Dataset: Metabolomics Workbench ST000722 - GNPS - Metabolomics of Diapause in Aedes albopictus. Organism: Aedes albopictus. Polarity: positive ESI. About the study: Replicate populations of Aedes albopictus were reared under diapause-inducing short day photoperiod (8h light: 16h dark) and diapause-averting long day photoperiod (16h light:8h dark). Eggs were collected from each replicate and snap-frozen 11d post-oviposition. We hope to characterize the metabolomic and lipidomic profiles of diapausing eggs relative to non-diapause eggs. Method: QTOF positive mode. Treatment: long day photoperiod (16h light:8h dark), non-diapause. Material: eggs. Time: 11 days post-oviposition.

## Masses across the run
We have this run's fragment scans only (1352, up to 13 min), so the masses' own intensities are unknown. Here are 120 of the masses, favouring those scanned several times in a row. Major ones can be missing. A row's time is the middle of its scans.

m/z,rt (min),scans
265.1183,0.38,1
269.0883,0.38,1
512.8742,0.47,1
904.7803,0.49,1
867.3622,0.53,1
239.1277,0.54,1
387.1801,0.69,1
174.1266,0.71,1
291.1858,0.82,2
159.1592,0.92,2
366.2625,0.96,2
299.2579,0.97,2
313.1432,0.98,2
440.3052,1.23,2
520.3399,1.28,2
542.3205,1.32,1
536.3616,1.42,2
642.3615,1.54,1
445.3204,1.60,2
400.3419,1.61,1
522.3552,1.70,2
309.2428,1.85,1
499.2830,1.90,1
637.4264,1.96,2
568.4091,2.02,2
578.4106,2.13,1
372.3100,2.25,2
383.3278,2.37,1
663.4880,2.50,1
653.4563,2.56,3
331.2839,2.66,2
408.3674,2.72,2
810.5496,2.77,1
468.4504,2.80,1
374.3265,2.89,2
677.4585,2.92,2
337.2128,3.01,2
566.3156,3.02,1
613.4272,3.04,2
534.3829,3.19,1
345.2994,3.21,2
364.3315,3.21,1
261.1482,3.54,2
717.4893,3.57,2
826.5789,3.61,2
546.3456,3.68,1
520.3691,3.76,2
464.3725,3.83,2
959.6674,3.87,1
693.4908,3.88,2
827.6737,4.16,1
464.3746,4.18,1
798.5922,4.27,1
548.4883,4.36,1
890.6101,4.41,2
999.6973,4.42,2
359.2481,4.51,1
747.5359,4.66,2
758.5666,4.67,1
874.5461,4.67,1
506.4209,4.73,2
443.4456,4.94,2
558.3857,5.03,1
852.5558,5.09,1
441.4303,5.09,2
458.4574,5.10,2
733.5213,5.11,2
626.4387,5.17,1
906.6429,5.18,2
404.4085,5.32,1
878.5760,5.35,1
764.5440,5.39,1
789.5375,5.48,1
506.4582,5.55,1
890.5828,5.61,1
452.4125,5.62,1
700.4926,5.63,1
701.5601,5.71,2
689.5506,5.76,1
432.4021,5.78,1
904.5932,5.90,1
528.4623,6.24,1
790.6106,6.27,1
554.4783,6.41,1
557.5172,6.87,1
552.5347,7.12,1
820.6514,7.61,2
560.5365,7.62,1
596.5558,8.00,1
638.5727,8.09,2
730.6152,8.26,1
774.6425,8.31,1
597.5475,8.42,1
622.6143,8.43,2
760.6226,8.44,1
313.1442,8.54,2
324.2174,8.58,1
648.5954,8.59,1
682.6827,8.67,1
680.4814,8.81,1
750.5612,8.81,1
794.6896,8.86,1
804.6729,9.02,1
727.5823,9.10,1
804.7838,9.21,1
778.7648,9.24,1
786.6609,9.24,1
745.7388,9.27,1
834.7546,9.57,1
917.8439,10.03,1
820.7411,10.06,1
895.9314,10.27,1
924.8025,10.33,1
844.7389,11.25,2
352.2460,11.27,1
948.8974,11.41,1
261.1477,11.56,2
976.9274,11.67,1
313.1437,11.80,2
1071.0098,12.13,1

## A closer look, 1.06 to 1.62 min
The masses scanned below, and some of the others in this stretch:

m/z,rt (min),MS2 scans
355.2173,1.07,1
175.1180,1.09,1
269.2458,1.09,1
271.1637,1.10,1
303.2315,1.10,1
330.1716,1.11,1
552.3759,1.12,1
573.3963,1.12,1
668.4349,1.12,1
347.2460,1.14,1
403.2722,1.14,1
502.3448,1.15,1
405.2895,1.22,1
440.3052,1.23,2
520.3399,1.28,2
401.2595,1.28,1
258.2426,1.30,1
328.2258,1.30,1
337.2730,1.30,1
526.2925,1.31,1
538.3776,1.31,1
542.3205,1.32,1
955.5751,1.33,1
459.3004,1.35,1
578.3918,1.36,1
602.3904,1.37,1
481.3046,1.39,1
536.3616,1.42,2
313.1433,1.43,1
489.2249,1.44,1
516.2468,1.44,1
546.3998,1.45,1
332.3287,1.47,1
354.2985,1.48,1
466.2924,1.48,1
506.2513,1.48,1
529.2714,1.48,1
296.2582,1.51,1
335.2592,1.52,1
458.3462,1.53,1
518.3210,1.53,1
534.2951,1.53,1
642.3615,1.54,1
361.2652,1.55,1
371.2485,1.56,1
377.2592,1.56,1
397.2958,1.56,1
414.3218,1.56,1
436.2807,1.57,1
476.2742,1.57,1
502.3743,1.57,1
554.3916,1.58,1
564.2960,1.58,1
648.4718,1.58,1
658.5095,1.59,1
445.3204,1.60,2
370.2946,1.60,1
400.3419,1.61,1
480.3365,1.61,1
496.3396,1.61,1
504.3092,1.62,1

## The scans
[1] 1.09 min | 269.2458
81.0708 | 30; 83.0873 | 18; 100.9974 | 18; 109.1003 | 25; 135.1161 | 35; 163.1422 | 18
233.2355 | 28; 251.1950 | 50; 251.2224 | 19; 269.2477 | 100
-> Unknown.

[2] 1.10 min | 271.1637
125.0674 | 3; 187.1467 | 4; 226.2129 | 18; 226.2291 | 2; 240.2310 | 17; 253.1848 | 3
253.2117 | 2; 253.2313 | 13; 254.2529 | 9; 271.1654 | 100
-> Unassigned.

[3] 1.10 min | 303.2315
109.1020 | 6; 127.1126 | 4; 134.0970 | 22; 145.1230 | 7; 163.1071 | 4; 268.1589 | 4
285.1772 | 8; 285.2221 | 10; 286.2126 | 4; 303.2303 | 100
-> Composition C20H31O2+; not identified further.

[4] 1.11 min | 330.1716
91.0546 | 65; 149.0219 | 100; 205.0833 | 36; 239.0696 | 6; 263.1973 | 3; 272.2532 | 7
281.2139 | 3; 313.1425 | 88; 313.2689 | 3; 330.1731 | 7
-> Ranked ion formulas (unconfirmed): C19H24NO4+ 0.69. If right, neutral C19H20O4, [M+NH4]+. If C19H24NO4+: peaks explained: 313.1425 C19H21O4+, 149.0219 C8H5O3+, 91.0546 C7H7+.

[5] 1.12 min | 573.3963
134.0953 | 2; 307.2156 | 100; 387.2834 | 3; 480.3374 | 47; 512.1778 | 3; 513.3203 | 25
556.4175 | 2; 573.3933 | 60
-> Ion formula probably C39H49N4+.
Peak formulas, by exact mass:
- 307.2156 C21H27N2+
- 480.3374 C33H42N3+ (loss of C6H7N)
- 573.3933 precursor

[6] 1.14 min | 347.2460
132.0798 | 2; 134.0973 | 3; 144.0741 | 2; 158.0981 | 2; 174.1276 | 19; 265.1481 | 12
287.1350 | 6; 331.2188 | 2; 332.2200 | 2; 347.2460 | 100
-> The ion at 174.1276 would be the monomer if this is a proton-bound dimer. Small ions: 174.1276 C12H16N+, 134.0973 C9H12N+.

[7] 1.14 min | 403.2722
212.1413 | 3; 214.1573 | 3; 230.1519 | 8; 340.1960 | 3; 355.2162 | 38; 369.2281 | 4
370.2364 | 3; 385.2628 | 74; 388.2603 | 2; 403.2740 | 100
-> Neutral losses: H2O to 385.2628. Ranked ion formulas (unconfirmed): C25H36N2NaO+ 0.10.

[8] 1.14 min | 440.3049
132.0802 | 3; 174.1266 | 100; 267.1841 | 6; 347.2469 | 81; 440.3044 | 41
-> Ranked ion formulas (unconfirmed): C30H38N3+ 0.15.

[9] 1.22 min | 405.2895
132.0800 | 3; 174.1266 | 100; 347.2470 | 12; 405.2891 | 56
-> Ion C27H37N2O+, likely [M+H]+ of C27H36N2O; structure open.
Structure candidates for C27H36N2O [M+H]+, most likely first:
- CN1c2ccccc2C(C)(C)CC1CC(=O)CC1CC(C)(C)c2ccccc2N1C: 0.11
- none of these: 0.89
Peak formulas, by exact mass:
- 174.1266 C12H16N+
- 347.2470 C24H31N2+ (loss of C3H6O)
- 405.2891 precursor

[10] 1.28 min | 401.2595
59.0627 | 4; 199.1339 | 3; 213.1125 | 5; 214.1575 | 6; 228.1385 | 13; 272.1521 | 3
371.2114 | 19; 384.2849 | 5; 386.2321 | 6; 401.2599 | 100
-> Ion C27H33N2O+, likely [M+H]+ of C27H32N2O; structure open.
Peak formulas, by exact mass:
- 199.1339 C14H17N+•
- 214.1575 C15H20N+
- 228.1385 C15H18NO+
- 371.2114 C25H27N2O+ (loss of C2H6)
- 386.2321 C26H30N2O+•
- 401.2599 precursor

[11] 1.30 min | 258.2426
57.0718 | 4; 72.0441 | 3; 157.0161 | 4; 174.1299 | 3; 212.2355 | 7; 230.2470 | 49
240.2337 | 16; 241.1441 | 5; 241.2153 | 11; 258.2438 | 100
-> Ion formula probably C15H32NO2+.
Peak formulas, by exact mass:
- 72.0441 C3H6NO+
- 212.2355 C14H30N+ (loss of CH2O2)
- 230.2470 C14H32NO+ (loss of CO)
- 241.2153 C15H29O2+ (loss of NH3)
- 258.2438 precursor

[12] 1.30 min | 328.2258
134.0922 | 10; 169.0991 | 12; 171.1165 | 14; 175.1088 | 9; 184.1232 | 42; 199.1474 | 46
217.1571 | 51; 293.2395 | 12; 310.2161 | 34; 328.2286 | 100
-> Ion formula probably C21H30NO2+.
Peak formulas, by exact mass:
- 171.1165 C13H15+
- 184.1232 C14H16+•
- 199.1474 C15H19+
- 217.1571 C15H21O+
- 310.2161 C21H28NO+ (loss of H2O)
- 328.2286 precursor

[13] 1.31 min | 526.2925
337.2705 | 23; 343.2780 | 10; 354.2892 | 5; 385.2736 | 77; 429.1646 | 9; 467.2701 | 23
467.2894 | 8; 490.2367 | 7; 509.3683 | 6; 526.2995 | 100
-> Level 3: LPE 22:6 | C27H44NO7P | [M+H]+.
Peak formulas, by exact mass:
- 385.2736 C25H37O3+
- 467.2894 C26H44O5P+ (loss of CHNO2)

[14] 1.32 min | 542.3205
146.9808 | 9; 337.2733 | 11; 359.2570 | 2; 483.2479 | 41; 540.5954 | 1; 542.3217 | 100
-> Ion C26H50NNaO7P+, likely [M+Na]+ of C26H50NO7P; structure open. Class: Glycerophospholipids.
Peak formulas, by exact mass:
- 146.9808 C2H5NaO4P+
- 337.2733 C21H37O3+
- 483.2479 C23H41NaO7P+ (loss of C3H9N)
- 542.3217 precursor

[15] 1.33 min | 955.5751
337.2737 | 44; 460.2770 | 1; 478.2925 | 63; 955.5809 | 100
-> Ion formula probably C46H89N2O14P2+. This scan alone may not settle the call.

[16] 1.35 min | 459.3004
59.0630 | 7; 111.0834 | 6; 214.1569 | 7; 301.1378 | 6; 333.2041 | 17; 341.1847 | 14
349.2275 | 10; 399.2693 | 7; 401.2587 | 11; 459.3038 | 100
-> Not annotated.

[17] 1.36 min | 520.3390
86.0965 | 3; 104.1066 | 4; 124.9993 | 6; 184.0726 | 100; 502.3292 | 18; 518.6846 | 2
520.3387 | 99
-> Elutes with scan 14, and together they fit one molecule, C26H50NO7P, as [M+Na]+ there and [M+H]+ here. [M+H]+ of LPC 18:2, C26H50NO7P (rule-based lipid annotation).
Peak formulas, by exact mass:
- 124.9993 C2H6O4P+
- 184.0726 C5H15NO4P+
- 502.3292 C26H49NO6P+ (loss of H2O)
- 520.3387 precursor

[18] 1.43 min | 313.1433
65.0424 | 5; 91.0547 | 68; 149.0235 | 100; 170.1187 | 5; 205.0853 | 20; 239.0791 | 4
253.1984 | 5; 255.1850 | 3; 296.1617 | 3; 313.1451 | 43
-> Likely Benzyl butyl phthalate, CCCCOC(=O)c1ccccc1C(=O)OCc1ccccc1 or a close isomer (C19H20O4, [M+H]+). Class: Benzene and substituted derivatives.
Structure candidates for C19H20O4 [M+H]+, most likely first:
- Benzyl butyl phthalate, CCCCOC(=O)c1ccccc1C(=O)OCc1ccccc1: 0.44
- none of these: 0.56
Peak formulas, by exact mass:
- 91.0547 C7H7+
- 149.0235 C8H5O3+
- 205.0853 C12H13O3+
- 313.1451 precursor

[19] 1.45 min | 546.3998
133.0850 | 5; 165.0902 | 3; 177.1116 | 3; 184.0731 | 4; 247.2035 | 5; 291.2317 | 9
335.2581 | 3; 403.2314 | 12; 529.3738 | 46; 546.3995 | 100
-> Ion C29H56NO8+, likely [M+NH4]+ of C29H52O8; structure open. Class: Benzene and substituted derivatives.
Structure candidates for C29H52O8 [M+NH4]+, most likely first:
- CCCCCCC(C)(C)c1ccc(OCCOCCOCCOCCOCCOCCOCCO)cc1: 0.29
- CCCCCCCCCc1ccc(OCCOCCOCCOCCOCCOCCOCCO)cc1: 0.15
- CCC(C)CCC(CC)c1ccc(OCCOCCOCCOCCOCCOCCOCCO)cc1: 0.05
- CC(C)CCCCCCc1ccc(OCCOCCOCCOCCOCCOCCOCCO)cc1: 0.04
- none of these: 0.47
Peak formulas, by exact mass:
- 165.0902 C10H13O2+
- 247.2035 C17H27O+
- 291.2317 C19H31O2+
- 403.2314 C20H35O8+
- 529.3738 C29H53O8+ (loss of NH3)
- 546.3995 precursor

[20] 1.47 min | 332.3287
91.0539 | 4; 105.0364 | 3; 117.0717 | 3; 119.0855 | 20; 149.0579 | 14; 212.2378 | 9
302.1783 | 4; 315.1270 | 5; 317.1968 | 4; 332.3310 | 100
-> Ion formula probably C23H42N+. This scan alone may not settle the call.

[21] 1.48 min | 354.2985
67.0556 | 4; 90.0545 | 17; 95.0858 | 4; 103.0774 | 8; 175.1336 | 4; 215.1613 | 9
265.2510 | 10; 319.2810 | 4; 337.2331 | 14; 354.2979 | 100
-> Ion C21H40NO3+, likely [M+H]+ of C21H39NO3; structure open.

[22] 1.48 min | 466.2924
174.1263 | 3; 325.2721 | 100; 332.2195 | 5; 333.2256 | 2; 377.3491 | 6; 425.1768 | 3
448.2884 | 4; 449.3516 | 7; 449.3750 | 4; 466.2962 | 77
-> Lipid: LPE 17:1 (C22H44NO7P, [M+H]+).
Peak formulas, by exact mass:
- 325.2721 C20H37O3+
- 332.2195 C20H30NO3+
- 466.2962 precursor

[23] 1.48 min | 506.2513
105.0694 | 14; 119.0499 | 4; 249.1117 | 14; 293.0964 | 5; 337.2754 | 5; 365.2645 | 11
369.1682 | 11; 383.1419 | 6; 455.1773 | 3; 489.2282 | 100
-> Ion formula probably C30H36NO6+.
Peak formulas, by exact mass:
- 105.0694 C8H9+
- 249.1117 C14H17O4+
- 369.1682 C22H25O5+
- 489.2282 C30H33O6+ (loss of NH3)

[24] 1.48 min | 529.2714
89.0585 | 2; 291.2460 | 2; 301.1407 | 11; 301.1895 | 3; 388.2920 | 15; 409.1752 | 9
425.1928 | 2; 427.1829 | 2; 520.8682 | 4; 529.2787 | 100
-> Small ions: 89.0585 C4H9O2+.

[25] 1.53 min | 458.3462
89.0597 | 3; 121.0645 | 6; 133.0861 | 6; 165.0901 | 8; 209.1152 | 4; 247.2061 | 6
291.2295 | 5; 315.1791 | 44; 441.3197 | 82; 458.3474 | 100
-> Ion C25H48NO6+, likely [M+NH4]+ of C25H44O6; structure open. Class: Benzene and substituted derivatives.
Structure candidates for C25H44O6 [M+NH4]+, most likely first:
- CCCCCCC(C)(C)c1ccc(OCCOCCOCCOCCOCCO)cc1: 0.50
- CCCCCCCCCc1ccc(OCCOCCOCCOCCOCCO)cc1: 0.06
- CCC(C)CCC(CC)c1ccc(OCCOCCOCCOCCOCCO)cc1: 0.04
- CCCCCC(C)(CC)c1ccc(OCCOCCOCCOCCOCCO)cc1: 0.04
- none of these: 0.36
Peak formulas, by exact mass:
- 121.0645 C8H9O+
- 165.0901 C10H13O2+
- 247.2061 C17H27O+
- 315.1791 C16H27O6+
- 441.3197 C25H45O6+ (loss of NH3)
- 458.3474 precursor

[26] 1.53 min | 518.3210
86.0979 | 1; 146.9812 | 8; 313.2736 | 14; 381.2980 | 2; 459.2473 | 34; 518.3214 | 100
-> A weak lead: LPC 16:0, C24H50NO7P, [M+Na]+.
Peak formulas, by exact mass:
- 146.9812 C2H5NaO4P+
- 313.2736 C19H37O3+
- 459.2473 C21H41NaO7P+ (loss of C3H9N)
- 518.3214 precursor

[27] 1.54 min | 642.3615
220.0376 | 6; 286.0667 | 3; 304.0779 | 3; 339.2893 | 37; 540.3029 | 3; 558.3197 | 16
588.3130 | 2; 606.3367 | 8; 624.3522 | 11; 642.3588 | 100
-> Ion C38H46F2N5O2+; neutral C38H45F2N5O2, RDBE 18; structure open.
Peak formulas, by exact mass:
- 304.0779 C19H11FNO2+
- 339.2893 C19H36FN4+
- 588.3130 C34H40F2N5O2+ (loss of C4H6)
- 606.3367 C38H42F2N5+ (loss of 2 H2O)
- 624.3522 C38H44F2N5O+ (loss of H2O)
- 642.3588 precursor

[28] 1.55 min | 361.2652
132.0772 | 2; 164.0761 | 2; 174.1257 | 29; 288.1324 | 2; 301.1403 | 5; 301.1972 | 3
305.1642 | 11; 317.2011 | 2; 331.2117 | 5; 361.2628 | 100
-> Ion formula probably C25H33N2+.

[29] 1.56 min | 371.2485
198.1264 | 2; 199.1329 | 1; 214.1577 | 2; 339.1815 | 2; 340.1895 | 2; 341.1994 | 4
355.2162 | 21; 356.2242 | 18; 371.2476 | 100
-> Composition C26H31N2+; not identified further.
Peak formulas, by exact mass:
- 198.1264 C14H16N+
- 214.1577 C15H20N+
- 341.1994 C24H25N2+ (loss of C2H6)
- 355.2162 C25H27N2+ (loss of CH4)
- 356.2242 C25H28N2+•
- 371.2476 precursor

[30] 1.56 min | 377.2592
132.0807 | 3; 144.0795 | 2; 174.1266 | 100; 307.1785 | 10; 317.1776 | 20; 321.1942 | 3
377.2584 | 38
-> Ion formula probably C25H33N2O+.
Peak formulas, by exact mass:
- 174.1266 C12H16N+
- 307.1785 C20H23N2O+ (loss of C5H10)
- 317.1776 C22H23NO+•
- 377.2584 precursor

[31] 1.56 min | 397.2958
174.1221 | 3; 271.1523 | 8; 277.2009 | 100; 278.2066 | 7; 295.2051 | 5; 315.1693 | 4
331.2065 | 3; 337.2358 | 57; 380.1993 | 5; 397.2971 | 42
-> Ion formula probably C23H41O5+. Another ion of the same compound would help confirm this.
Peak formulas, by exact mass:
- 271.1523 C14H23O5+
- 277.2009 C14H29O5+
- 295.2051 C21H27O+
- 337.2358 C20H33O4+ (loss of C3H8O)
- 397.2971 precursor

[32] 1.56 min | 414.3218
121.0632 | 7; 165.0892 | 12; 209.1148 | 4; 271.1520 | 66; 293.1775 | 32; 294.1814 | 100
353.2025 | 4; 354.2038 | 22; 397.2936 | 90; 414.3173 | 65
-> Neutral losses: NH3 to 397.2936. Ranked ion formulas (unconfirmed): C23H44NO5+ 0.63. If C23H44NO5+: peaks explained: 397.2936 C23H41O5+, 271.1520 C14H23O5+.

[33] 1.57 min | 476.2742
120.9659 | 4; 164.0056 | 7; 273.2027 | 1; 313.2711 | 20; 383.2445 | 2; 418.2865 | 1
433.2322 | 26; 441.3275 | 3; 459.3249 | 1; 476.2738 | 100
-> A weak lead: LPE 16:0, C21H44NO7P, [M+Na]+. Another ion of the same compound would help confirm this.
Peak formulas, by exact mass:
- 313.2711 C19H37O3+
- 433.2322 C19H39NaO7P+ (loss of C2H5N)
- 476.2738 precursor

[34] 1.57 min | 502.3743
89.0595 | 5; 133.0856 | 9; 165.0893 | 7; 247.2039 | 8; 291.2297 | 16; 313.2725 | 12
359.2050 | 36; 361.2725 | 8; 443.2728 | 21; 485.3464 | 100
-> Neutral losses: NH3 to 485.3464. Small ions: 89.0595 C4H9O2+.

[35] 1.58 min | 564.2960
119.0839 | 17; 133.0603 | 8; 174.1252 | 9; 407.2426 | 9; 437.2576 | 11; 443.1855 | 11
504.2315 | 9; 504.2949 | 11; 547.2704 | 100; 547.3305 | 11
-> Ion formula probably C33H42NO7+. This scan alone may not settle the call.
Peak formulas, by exact mass:
- 407.2426 C23H35O6+
- 437.2576 C27H35NO4+•
- 547.2704 C33H39O7+ (loss of NH3)

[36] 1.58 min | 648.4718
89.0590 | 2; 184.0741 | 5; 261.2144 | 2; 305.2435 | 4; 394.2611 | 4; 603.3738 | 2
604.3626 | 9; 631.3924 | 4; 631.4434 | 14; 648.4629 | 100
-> Neutral losses: NH3 to 631.4434. Small ions: 89.0590 C4H9O2+.

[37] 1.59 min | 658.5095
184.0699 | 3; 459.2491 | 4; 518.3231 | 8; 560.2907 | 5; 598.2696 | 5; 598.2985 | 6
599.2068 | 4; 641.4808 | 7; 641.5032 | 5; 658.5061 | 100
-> Neutral losses: NH3 to 641.4808.

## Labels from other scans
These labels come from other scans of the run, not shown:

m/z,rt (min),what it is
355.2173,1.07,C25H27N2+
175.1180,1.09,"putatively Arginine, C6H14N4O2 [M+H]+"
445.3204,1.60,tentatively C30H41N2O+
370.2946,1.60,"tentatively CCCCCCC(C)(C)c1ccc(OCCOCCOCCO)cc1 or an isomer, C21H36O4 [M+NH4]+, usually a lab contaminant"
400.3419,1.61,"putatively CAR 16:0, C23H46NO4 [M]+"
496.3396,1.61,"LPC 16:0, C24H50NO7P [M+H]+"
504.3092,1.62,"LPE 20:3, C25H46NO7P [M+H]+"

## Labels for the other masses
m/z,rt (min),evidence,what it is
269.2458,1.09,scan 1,not assigned
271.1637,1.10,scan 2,not assigned
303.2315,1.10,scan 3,probably C20H31O2+
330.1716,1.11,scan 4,not assigned
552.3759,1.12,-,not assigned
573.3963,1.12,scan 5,tentatively C39H49N4+
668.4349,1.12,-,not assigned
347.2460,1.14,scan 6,not assigned
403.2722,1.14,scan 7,not assigned
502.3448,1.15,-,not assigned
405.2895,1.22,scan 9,probably C27H36N2O [M+H]+
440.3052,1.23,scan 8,not assigned
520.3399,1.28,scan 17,"LPC 18:2, C26H50NO7P [M+H]+"
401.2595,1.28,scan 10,probably C27H32N2O [M+H]+
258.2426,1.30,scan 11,tentatively C15H32NO2+
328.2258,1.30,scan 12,tentatively C21H30NO2+
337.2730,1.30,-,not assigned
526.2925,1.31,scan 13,"LPE 22:6, C27H44NO7P [M+H]+"
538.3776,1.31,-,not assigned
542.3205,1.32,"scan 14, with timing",probably [M+Na]+ of the molecule that gives 520.3399 (LPC 18:2)
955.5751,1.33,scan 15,tentatively C46H89N2O14P2+
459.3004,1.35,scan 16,not assigned
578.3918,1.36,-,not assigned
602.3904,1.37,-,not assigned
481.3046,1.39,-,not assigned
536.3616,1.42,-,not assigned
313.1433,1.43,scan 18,"likely Benzyl butyl phthalate or an isomer, C19H20O4 [M+H]+, usually a lab contaminant"
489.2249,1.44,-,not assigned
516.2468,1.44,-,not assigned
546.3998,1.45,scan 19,"probably C29H52O8 [M+NH4]+, in a PEG-type series, so probably a contaminant"
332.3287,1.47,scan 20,tentatively C23H42N+
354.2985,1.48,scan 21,probably C21H39NO3 [M+H]+
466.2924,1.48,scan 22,"LPE 17:1, C22H44NO7P [M+H]+"
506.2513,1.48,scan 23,tentatively C30H36NO6+
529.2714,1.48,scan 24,not assigned
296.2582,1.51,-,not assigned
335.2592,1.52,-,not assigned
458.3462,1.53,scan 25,"probably C25H44O6 [M+NH4]+, in a PEG-type series, so probably a contaminant"
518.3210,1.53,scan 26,"tentatively LPC 16:0, C24H50NO7P [M+Na]+"
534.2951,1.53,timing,probably [M+K]+ of the molecule that gives 518.3210 (tentatively LPC 16:0)
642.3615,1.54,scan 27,C38H46F2N5O2+
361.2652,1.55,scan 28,tentatively C25H33N2+
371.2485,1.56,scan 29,C26H31N2+
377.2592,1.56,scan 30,tentatively C25H33N2O+
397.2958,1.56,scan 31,tentatively C23H41O5+
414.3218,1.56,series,"probably a PEG-type polymer or detergent, one of a series 44.026 Da apart in neutral mass"
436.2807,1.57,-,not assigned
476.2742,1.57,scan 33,"tentatively LPE 16:0, C21H44NO7P [M+Na]+"
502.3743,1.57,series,"probably a PEG-type polymer or detergent, one of a series 44.026 Da apart in neutral mass"
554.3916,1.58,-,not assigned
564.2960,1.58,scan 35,tentatively C33H42NO7+
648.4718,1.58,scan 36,not assigned
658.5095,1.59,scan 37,not assigned
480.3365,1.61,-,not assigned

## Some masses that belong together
- At 1.28 min, 2 masses probably come from one molecule, LPC 18:2 (C26H50NO7P): 520.3399 [M+H]+ and 542.3205 [M+Na]+.
- At 1.53 min, 2 masses probably come from one molecule, tentatively LPC 16:0 (C24H50NO7P): 518.3210 [M+Na]+ and 534.2951 [M+K]+.